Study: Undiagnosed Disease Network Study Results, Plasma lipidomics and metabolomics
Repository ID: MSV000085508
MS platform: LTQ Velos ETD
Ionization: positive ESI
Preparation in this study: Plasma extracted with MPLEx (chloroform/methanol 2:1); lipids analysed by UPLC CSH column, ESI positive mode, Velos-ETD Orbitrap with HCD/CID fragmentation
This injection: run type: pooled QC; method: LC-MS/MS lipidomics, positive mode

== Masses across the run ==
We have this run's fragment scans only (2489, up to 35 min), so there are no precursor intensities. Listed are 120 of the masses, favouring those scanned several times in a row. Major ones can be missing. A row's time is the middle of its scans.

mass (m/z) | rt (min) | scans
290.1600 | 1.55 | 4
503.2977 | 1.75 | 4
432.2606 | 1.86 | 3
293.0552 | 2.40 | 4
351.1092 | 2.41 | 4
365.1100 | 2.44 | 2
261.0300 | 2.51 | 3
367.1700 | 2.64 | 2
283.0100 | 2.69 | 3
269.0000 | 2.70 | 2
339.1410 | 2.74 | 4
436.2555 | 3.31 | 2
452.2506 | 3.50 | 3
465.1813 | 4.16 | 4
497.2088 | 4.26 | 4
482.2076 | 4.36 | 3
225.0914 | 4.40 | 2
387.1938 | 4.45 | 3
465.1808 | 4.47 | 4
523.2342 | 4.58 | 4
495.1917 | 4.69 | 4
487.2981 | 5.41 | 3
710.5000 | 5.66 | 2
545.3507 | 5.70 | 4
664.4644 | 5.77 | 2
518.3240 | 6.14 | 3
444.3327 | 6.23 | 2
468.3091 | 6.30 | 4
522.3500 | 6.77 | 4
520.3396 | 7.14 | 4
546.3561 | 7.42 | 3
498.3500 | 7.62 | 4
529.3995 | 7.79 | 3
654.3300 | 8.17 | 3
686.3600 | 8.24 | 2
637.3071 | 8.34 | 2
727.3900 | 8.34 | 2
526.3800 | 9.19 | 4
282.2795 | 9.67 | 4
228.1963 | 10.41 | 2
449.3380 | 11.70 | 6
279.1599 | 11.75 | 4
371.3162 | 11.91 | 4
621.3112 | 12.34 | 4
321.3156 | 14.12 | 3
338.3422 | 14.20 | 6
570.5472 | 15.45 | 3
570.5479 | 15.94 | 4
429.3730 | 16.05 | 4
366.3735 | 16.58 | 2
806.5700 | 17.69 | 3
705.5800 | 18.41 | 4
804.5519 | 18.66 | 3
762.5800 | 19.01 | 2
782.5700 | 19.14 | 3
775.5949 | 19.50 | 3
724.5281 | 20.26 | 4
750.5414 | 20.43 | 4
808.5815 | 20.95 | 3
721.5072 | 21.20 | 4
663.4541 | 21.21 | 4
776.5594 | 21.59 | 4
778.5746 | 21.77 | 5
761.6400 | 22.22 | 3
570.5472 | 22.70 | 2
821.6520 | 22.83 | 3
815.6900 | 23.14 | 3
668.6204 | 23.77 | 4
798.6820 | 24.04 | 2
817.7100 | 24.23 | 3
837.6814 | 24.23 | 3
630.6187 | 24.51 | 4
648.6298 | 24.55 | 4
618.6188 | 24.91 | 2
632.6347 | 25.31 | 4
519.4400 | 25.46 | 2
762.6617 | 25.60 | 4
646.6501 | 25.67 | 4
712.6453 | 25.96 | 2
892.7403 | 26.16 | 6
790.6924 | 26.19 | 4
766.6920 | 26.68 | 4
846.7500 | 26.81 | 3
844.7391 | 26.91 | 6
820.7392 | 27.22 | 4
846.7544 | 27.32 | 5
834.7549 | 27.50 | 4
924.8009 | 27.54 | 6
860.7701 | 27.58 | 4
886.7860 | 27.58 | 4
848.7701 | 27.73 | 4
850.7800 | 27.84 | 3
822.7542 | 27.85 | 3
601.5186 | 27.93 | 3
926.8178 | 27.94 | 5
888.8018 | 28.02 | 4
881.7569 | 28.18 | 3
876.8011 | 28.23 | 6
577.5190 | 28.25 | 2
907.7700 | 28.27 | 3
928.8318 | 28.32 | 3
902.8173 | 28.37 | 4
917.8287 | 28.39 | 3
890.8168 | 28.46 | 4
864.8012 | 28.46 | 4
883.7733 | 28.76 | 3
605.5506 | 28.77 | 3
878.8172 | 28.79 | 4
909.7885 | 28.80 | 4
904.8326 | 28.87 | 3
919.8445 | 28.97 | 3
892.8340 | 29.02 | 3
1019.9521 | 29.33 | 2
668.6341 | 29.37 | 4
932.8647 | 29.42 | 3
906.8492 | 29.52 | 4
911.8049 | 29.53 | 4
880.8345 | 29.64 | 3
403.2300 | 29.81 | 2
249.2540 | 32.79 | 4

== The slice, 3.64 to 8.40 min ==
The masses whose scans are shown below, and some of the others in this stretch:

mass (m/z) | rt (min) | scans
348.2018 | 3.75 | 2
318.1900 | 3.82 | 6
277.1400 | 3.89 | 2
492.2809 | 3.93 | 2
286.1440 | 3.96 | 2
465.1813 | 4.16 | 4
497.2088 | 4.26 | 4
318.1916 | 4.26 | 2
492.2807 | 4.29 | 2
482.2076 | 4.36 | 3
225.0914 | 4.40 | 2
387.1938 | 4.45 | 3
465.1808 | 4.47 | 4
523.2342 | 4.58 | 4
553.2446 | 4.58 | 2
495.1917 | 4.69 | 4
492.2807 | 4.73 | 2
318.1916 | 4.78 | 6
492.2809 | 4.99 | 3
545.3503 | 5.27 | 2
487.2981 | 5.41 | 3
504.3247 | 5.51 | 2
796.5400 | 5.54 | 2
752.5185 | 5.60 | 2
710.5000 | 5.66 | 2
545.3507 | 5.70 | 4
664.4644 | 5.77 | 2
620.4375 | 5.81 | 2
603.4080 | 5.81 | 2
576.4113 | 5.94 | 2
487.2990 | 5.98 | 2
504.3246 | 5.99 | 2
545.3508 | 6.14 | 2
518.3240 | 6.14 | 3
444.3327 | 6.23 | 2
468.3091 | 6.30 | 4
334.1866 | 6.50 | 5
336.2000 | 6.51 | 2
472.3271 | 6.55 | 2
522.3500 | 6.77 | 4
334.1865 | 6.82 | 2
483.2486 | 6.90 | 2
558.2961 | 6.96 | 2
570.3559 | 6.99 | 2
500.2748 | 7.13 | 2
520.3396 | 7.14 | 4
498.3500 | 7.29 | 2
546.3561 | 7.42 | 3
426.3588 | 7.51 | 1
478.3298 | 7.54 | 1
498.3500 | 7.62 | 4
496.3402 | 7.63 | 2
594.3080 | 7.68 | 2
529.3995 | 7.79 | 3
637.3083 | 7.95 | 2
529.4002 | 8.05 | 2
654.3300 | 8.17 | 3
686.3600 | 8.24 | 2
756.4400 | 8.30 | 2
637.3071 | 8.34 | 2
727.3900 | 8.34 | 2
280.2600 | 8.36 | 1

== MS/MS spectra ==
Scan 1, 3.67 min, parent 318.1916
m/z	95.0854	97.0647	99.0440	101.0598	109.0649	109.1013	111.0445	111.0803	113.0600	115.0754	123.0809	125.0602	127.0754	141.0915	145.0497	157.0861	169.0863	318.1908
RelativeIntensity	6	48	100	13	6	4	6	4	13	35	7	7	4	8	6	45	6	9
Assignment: Likely formula C15H24O6 ([M+NH4]+, ion C15H28NO6+). Estimated probability 0.93.
Fragment ions: 95.0854 C7H11+; 97.0647 C6H9O+; 99.0440 C5H7O2+; 101.0598 C5H9O2+; 109.0649 C7H9O+; 109.1013 C8H13+; 111.0445 C6H7O2+; 113.0600 C6H9O2+; 115.0754 C6H11O2+; 123.0809 C8H11O+; 125.0602 C7H9O2+; 127.0754 C7H11O2+; 141.0915 C8H13O2+; 145.0497 C6H9O4+; 157.0861 C8H13O3+; 169.0863 C9H13O3+; 318.1908 C15H28NO6+ precursor

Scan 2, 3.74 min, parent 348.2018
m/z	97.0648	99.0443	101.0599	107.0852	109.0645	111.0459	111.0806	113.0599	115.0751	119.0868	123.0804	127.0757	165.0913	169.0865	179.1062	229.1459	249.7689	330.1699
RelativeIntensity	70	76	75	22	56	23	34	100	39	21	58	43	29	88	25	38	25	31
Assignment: Ion formula C16H30NO7+; adduct and structure open. Estimated probability 0.91.
Fragment ions: 97.0648 C6H9O+; 99.0443 C5H7O2+; 101.0599 C5H9O2+; 107.0852 C8H11+; 109.0645 C7H9O+; 111.0806 C7H11O+; 113.0599 C6H9O2+; 115.0751 C6H11O2+; 123.0804 C8H11O+; 127.0757 C7H11O2+; 165.0913 C10H13O2+; 169.0865 C9H13O3+; 179.1062 C11H15O2+; 229.1459 C15H19NO+•

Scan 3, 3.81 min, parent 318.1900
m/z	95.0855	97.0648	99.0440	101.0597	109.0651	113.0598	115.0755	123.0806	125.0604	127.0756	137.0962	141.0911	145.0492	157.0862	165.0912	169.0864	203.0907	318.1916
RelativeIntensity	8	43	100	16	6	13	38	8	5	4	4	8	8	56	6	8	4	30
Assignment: Likely formula C15H24O6 ([M+NH4]+, ion C15H28NO6+). Estimated probability 0.93.
Fragment ions: 95.0855 C7H11+; 97.0648 C6H9O+; 99.0440 C5H7O2+; 101.0597 C5H9O2+; 109.0651 C7H9O+; 113.0598 C6H9O2+; 115.0755 C6H11O2+; 123.0806 C8H11O+; 125.0604 C7H9O2+; 141.0911 C8H13O2+; 145.0492 C6H9O4+; 157.0862 C8H13O3+; 165.0912 C10H13O2+; 169.0864 C9H13O3+; 203.0907 C9H15O5+; 318.1916 C15H28NO6+ precursor

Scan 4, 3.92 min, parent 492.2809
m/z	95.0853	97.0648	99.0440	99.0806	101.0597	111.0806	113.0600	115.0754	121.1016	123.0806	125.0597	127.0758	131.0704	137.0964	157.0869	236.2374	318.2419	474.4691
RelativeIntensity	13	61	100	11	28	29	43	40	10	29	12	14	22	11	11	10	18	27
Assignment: Ion formula C23H42NO10+; adduct and structure open. Estimated probability 0.95.
Fragment ions: 95.0853 C7H11+; 97.0648 C6H9O+; 99.0440 C5H7O2+; 99.0806 C6H11O+; 101.0597 C5H9O2+; 111.0806 C7H11O+; 113.0600 C6H9O2+; 115.0754 C6H11O2+; 121.1016 C9H13+; 123.0806 C8H11O+; 125.0597 C7H9O2+; 127.0758 C7H11O2+; 131.0704 C6H11O3+; 137.0964 C9H13O+; 157.0869 C8H13O3+; 236.2374 C16H30N+; 318.2419 C20H32NO2+

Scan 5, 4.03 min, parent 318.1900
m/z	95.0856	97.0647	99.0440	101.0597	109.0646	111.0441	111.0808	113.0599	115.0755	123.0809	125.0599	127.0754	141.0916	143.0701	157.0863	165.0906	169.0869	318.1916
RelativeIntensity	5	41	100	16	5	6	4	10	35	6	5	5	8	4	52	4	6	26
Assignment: Likely formula C15H24O6 ([M+NH4]+, ion C15H28NO6+). Estimated probability 0.93.
Fragment ions: 95.0856 C7H11+; 97.0647 C6H9O+; 99.0440 C5H7O2+; 101.0597 C5H9O2+; 109.0646 C7H9O+; 111.0441 C6H7O2+; 111.0808 C7H11O+; 113.0599 C6H9O2+; 115.0755 C6H11O2+; 123.0809 C8H11O+; 125.0599 C7H9O2+; 127.0754 C7H11O2+; 141.0916 C8H13O2+; 143.0701 C7H11O3+; 157.0863 C8H13O3+; 165.0906 C10H13O2+; 169.0869 C9H13O3+; 318.1916 C15H28NO6+ precursor

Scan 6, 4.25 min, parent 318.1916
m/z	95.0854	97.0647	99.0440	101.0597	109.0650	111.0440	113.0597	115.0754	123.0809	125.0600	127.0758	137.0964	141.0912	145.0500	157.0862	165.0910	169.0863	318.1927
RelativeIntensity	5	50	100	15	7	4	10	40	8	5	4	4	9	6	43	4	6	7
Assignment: Ion formula C15H28NO6+; adduct and structure open. Estimated probability 0.99.
Fragment ions: 95.0854 C7H11+; 97.0647 C6H9O+; 99.0440 C5H7O2+; 101.0597 C5H9O2+; 109.0650 C7H9O+; 111.0440 C6H7O2+; 113.0597 C6H9O2+; 115.0754 C6H11O2+; 123.0809 C8H11O+; 125.0600 C7H9O2+; 127.0758 C7H11O2+; 137.0964 C9H13O+; 141.0912 C8H13O2+; 145.0500 C6H9O4+; 157.0862 C8H13O3+; 169.0863 C9H13O3+; 318.1927 C15H28NO6+ precursor

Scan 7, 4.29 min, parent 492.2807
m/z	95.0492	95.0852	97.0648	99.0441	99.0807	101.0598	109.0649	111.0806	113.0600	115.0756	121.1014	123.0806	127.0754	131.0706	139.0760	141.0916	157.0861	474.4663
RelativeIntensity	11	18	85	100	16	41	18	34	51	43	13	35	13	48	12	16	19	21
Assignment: Ion formula C23H42NO10+; adduct and structure open. Estimated probability 0.95.
Fragment ions: 95.0492 C6H7O+; 95.0852 C7H11+; 97.0648 C6H9O+; 99.0441 C5H7O2+; 99.0807 C6H11O+; 101.0598 C5H9O2+; 109.0649 C7H9O+; 111.0806 C7H11O+; 113.0600 C6H9O2+; 115.0756 C6H11O2+; 121.1014 C9H13+; 123.0806 C8H11O+; 127.0754 C7H11O2+; 131.0706 C6H11O3+; 139.0760 C8H11O2+; 141.0916 C8H13O2+; 157.0861 C8H13O3+

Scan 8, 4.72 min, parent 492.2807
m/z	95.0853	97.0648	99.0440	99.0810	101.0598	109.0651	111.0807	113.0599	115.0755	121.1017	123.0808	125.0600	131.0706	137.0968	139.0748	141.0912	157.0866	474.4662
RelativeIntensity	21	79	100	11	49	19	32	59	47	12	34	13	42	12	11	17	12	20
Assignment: Ion formula C23H42NO10+; adduct and structure open. Estimated probability 0.95.
Fragment ions: 95.0853 C7H11+; 97.0648 C6H9O+; 99.0440 C5H7O2+; 99.0810 C6H11O+; 101.0598 C5H9O2+; 109.0651 C7H9O+; 111.0807 C7H11O+; 113.0599 C6H9O2+; 115.0755 C6H11O2+; 121.1017 C9H13+; 123.0808 C8H11O+; 125.0600 C7H9O2+; 131.0706 C6H11O3+; 137.0968 C9H13O+; 139.0748 C8H11O2+; 141.0912 C8H13O2+; 157.0866 C8H13O3+

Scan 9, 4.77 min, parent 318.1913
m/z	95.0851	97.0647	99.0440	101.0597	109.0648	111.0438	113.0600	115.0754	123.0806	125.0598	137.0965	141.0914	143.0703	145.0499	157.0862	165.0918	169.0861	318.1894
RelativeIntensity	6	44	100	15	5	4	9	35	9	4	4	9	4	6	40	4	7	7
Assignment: Likely formula C15H24O6 ([M+NH4]+, ion C15H28NO6+). Estimated probability 0.93.
Fragment ions: 95.0851 C7H11+; 97.0647 C6H9O+; 99.0440 C5H7O2+; 101.0597 C5H9O2+; 109.0648 C7H9O+; 111.0438 C6H7O2+; 113.0600 C6H9O2+; 115.0754 C6H11O2+; 123.0806 C8H11O+; 141.0914 C8H13O2+; 145.0499 C6H9O4+; 157.0862 C8H13O3+; 169.0861 C9H13O3+; 318.1894 C15H28NO6+ precursor

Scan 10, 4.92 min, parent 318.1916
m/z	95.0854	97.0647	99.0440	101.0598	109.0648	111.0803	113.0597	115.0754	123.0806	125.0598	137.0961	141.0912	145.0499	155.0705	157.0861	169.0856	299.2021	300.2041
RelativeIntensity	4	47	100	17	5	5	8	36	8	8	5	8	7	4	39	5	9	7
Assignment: Ion formula C15H28NO6+; adduct and structure open. Estimated probability 0.98.
Fragment ions: 95.0854 C7H11+; 97.0647 C6H9O+; 99.0440 C5H7O2+; 101.0598 C5H9O2+; 109.0648 C7H9O+; 111.0803 C7H11O+; 113.0597 C6H9O2+; 115.0754 C6H11O2+; 123.0806 C8H11O+; 125.0598 C7H9O2+; 137.0961 C9H13O+; 141.0912 C8H13O2+; 145.0499 C6H9O4+; 155.0705 C8H11O3+; 157.0861 C8H13O3+; 169.0856 C9H13O3+

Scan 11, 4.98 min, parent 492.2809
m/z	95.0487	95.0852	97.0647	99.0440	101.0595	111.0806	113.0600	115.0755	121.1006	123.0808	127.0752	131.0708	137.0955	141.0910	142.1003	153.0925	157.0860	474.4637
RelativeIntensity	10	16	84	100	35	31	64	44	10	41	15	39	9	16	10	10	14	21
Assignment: Ion formula C23H42NO10+; adduct and structure open. Estimated probability 0.95.
Fragment ions: 95.0487 C6H7O+; 95.0852 C7H11+; 97.0647 C6H9O+; 99.0440 C5H7O2+; 101.0595 C5H9O2+; 111.0806 C7H11O+; 113.0600 C6H9O2+; 115.0755 C6H11O2+; 121.1006 C9H13+; 123.0808 C8H11O+; 127.0752 C7H11O2+; 131.0708 C6H11O3+; 137.0955 C9H13O+; 141.0910 C8H13O2+; 157.0860 C8H13O3+

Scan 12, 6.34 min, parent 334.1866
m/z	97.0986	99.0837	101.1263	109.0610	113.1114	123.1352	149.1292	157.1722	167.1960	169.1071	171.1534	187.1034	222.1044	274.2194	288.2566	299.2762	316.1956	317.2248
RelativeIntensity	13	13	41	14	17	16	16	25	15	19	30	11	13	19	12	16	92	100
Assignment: Ion formula C15H28NO7+; adduct and structure open. A better scan would help confirm this.

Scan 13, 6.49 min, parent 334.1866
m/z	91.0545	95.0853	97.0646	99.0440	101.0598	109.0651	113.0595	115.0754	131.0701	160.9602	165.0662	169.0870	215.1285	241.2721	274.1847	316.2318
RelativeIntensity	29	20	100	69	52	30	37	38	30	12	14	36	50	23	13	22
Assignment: Likely formula C15H24O7 ([M+NH4]+, ion C15H28NO7+). A better scan would help confirm this. Estimated probability 0.75.
Fragment ions: 91.0545 C7H7+; 95.0853 C7H11+; 97.0646 C6H9O+; 99.0440 C5H7O2+; 101.0598 C5H9O2+; 109.0651 C7H9O+; 113.0595 C6H9O2+; 115.0754 C6H11O2+; 131.0701 C6H11O3+; 169.0870 C9H13O3+; 215.1285 C11H19O4+

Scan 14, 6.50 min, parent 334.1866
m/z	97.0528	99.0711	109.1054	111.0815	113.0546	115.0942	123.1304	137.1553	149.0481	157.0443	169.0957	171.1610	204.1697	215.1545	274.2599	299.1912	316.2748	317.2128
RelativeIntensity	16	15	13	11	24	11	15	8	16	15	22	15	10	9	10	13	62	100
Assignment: Ion formula C15H28NO7+; adduct and structure open. A better scan would help confirm this.

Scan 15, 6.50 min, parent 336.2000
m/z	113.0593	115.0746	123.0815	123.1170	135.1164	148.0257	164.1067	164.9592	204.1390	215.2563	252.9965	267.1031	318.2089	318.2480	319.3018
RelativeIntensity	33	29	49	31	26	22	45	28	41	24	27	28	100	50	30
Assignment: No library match. No confident formula. Low-mass fragments fit 135.1164 C10H15+, 123.1170 C9H15+.

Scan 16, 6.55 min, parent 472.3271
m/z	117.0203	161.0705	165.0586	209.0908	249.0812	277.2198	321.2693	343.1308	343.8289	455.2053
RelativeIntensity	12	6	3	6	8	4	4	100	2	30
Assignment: Ion formula C25H46NO7+; adduct and structure open. A better scan would help confirm this. Some main peaks are unassigned, so the spectrum may be mixed.

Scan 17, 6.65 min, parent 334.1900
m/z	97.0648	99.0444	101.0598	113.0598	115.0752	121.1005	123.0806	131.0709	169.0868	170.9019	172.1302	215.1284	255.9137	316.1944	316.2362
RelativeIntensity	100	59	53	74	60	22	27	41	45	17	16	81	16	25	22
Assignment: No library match. No confident formula. Low-mass fragments fit 169.0868 C9H13O3+, 131.0709 C6H11O3+, 121.1005 C9H13+, 113.0598 C6H9O2+, 99.0444 C5H7O2+.

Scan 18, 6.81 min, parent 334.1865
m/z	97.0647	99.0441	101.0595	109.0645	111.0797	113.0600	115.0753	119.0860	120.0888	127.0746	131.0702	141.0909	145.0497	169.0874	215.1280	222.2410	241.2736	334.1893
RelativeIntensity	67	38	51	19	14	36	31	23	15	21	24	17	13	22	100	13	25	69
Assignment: Ion formula probably C15H28NO7+. The call may need more than this one scan. Estimated probability 0.82.
Fragment ions: 97.0647 C6H9O+; 99.0441 C5H7O2+; 101.0595 C5H9O2+; 109.0645 C7H9O+; 111.0797 C7H11O+; 113.0600 C6H9O2+; 115.0753 C6H11O2+; 119.0860 C9H11+; 127.0746 C7H11O2+; 131.0702 C6H11O3+; 141.0909 C8H13O2+; 145.0497 C6H9O4+; 215.1280 C11H19O4+; 334.1893 C15H28NO7+ precursor

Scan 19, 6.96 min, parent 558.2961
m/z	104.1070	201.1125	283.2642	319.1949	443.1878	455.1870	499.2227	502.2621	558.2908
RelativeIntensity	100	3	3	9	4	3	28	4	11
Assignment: Probably LPC 18:2, C26H50NO7P, as [M+K]+. Another ion of the same compound would help confirm this. Estimated probability 0.77.
Fragment ions: 104.1070 C5H14NO+; 499.2227 C23H41KO7P+ (C3H9N lost); 558.2908 C26H50KNO7P+ precursor

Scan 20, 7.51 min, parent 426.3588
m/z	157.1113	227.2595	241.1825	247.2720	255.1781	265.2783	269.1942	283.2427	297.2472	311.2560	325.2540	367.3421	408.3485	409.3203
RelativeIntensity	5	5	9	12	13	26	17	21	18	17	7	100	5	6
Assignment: Ion formula probably C25H48NO4+. A better scan would help confirm this.

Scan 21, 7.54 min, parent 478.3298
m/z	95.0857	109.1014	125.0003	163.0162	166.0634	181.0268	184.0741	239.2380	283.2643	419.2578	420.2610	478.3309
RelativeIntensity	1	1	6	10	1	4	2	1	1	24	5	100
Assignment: Probably LPC O-16:2, C24H48NO6P, as [M+H]+. Estimated probability 0.74.
Fragment ions: 125.0003 C2H6O4P+; 163.0162 C5H8O4P+; 181.0268 C5H10O5P+; 184.0741 C5H15NO4P+; 239.2380 C16H31O+; 283.2643 C18H35O2+; 419.2578 C21H40O6P+ (C3H9N lost); 478.3309 C24H49NO6P+ precursor

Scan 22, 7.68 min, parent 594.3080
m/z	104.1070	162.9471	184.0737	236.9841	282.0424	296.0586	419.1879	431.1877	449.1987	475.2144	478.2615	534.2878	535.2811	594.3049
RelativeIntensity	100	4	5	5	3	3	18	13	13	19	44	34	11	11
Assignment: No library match. Tentative formulas, best first: C29H49NNaO8S+ 0.21. Neutral losses: C2H4O2 to 534.2878. Low-mass fragments fit 104.1070 C5H14NO+. Often a marker: 104.1070 (choline); isomers are possible.

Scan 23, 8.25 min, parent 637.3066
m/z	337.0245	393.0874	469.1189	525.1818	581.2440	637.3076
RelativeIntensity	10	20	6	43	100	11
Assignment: Ion formula probably C33H51O8P2+. Another ion of the same compound would help confirm this. Estimated probability 0.69.
Fragment ions: 337.0245 C11H15O8P2+; 393.0874 C15H23O8P2+; 469.1189 C21H27O8P2+; 525.1818 C25H35O8P2+; 581.2440 C29H43O8P2+ (C4H8 lost); 637.3076 C33H51O8P2+ precursor

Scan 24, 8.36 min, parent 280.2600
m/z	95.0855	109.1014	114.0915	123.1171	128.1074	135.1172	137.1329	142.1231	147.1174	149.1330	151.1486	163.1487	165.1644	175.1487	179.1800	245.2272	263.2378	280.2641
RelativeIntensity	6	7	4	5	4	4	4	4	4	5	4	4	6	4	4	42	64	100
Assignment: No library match. No confident formula.

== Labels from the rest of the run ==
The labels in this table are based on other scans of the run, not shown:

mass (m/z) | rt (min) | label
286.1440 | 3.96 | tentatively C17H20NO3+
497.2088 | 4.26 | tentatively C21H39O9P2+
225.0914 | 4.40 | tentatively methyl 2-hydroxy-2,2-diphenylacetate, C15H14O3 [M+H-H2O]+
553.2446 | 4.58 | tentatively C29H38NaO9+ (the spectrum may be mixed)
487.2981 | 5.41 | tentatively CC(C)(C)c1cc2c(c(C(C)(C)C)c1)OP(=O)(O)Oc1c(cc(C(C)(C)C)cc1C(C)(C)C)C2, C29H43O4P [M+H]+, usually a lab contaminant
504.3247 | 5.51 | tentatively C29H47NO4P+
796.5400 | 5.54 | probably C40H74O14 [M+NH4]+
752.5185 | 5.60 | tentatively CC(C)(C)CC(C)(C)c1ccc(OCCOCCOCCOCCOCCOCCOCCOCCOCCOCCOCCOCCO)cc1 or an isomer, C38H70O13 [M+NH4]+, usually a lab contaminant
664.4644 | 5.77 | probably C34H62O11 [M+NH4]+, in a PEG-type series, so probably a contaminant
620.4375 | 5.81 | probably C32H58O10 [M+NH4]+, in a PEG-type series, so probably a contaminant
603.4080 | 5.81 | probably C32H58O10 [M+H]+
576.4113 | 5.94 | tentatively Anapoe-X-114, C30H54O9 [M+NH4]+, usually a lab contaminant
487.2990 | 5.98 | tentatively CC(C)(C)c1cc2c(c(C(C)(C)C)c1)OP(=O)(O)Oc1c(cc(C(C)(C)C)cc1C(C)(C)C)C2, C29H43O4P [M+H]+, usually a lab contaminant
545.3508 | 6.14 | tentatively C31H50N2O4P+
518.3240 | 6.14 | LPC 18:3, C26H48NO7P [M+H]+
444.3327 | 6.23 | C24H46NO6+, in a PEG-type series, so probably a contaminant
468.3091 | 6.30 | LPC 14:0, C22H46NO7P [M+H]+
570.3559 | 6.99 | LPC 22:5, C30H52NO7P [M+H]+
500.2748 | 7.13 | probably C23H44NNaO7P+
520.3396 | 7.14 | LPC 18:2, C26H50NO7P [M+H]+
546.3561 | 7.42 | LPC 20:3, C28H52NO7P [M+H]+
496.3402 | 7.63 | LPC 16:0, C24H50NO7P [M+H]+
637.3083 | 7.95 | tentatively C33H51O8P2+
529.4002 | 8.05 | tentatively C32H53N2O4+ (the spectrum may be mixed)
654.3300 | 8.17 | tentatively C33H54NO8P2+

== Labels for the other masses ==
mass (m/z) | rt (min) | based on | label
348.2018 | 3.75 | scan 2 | C16H30NO7+
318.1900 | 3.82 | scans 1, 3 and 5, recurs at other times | probably C15H24O6 [M+NH4]+ (perhaps background, or a peak's tail)
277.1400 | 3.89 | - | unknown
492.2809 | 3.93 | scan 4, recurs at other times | C23H42NO10+ (perhaps background, or a peak's tail)
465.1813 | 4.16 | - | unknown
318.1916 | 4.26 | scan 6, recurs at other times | C15H28NO6+ (perhaps background, or a peak's tail)
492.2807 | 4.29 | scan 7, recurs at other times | C23H42NO10+ (perhaps background, or a peak's tail)
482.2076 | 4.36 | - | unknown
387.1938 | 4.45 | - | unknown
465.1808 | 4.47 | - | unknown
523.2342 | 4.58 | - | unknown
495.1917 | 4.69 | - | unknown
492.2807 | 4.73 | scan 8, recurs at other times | C23H42NO10+ (perhaps background, or a peak's tail)
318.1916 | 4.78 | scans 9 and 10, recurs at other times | probably C15H24O6 [M+NH4]+ (perhaps background, or a peak's tail)
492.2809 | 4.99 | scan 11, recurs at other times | C23H42NO10+ (perhaps background, or a peak's tail)
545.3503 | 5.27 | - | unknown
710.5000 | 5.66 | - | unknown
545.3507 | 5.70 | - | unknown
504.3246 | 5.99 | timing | probably [M+NH4]+ of the molecule that gives 487.2990 (C29H43O4P), usually a lab contaminant
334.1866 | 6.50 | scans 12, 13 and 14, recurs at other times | probably C15H24O7 [M+NH4]+ (perhaps background, or a peak's tail)
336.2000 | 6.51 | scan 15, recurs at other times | unknown (perhaps background, or a peak's tail)
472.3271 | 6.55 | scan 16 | probably C25H46NO7+ (the spectrum may be mixed)
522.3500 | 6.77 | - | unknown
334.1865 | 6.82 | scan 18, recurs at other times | tentatively C15H28NO7+ (perhaps background, or a peak's tail)
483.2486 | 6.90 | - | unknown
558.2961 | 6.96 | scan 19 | likely LPC 18:2, C26H50NO7P [M+K]+
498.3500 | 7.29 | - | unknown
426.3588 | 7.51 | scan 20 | tentatively C25H48NO4+
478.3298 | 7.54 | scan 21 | likely LPC O-16:2, C24H48NO6P [M+H]+
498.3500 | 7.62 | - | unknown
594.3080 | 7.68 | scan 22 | unknown
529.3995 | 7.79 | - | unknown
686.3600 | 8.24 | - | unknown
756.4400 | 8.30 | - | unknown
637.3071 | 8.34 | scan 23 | tentatively C33H51O8P2+
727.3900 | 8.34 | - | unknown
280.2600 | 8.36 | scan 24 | unknown

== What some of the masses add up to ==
- At 5.98 min, 2 masses probably come from one molecule, tentatively CC(C)(C)c1cc2c(c(C(C)(C)C)c1)OP(=O)(O)Oc1c(cc(C(C)(C)C)cc1C(C)(C)C)C2 (C29H43O4P), usually a lab contaminant: 487.2990 [M+H]+ and 504.3246 [M+NH4]+.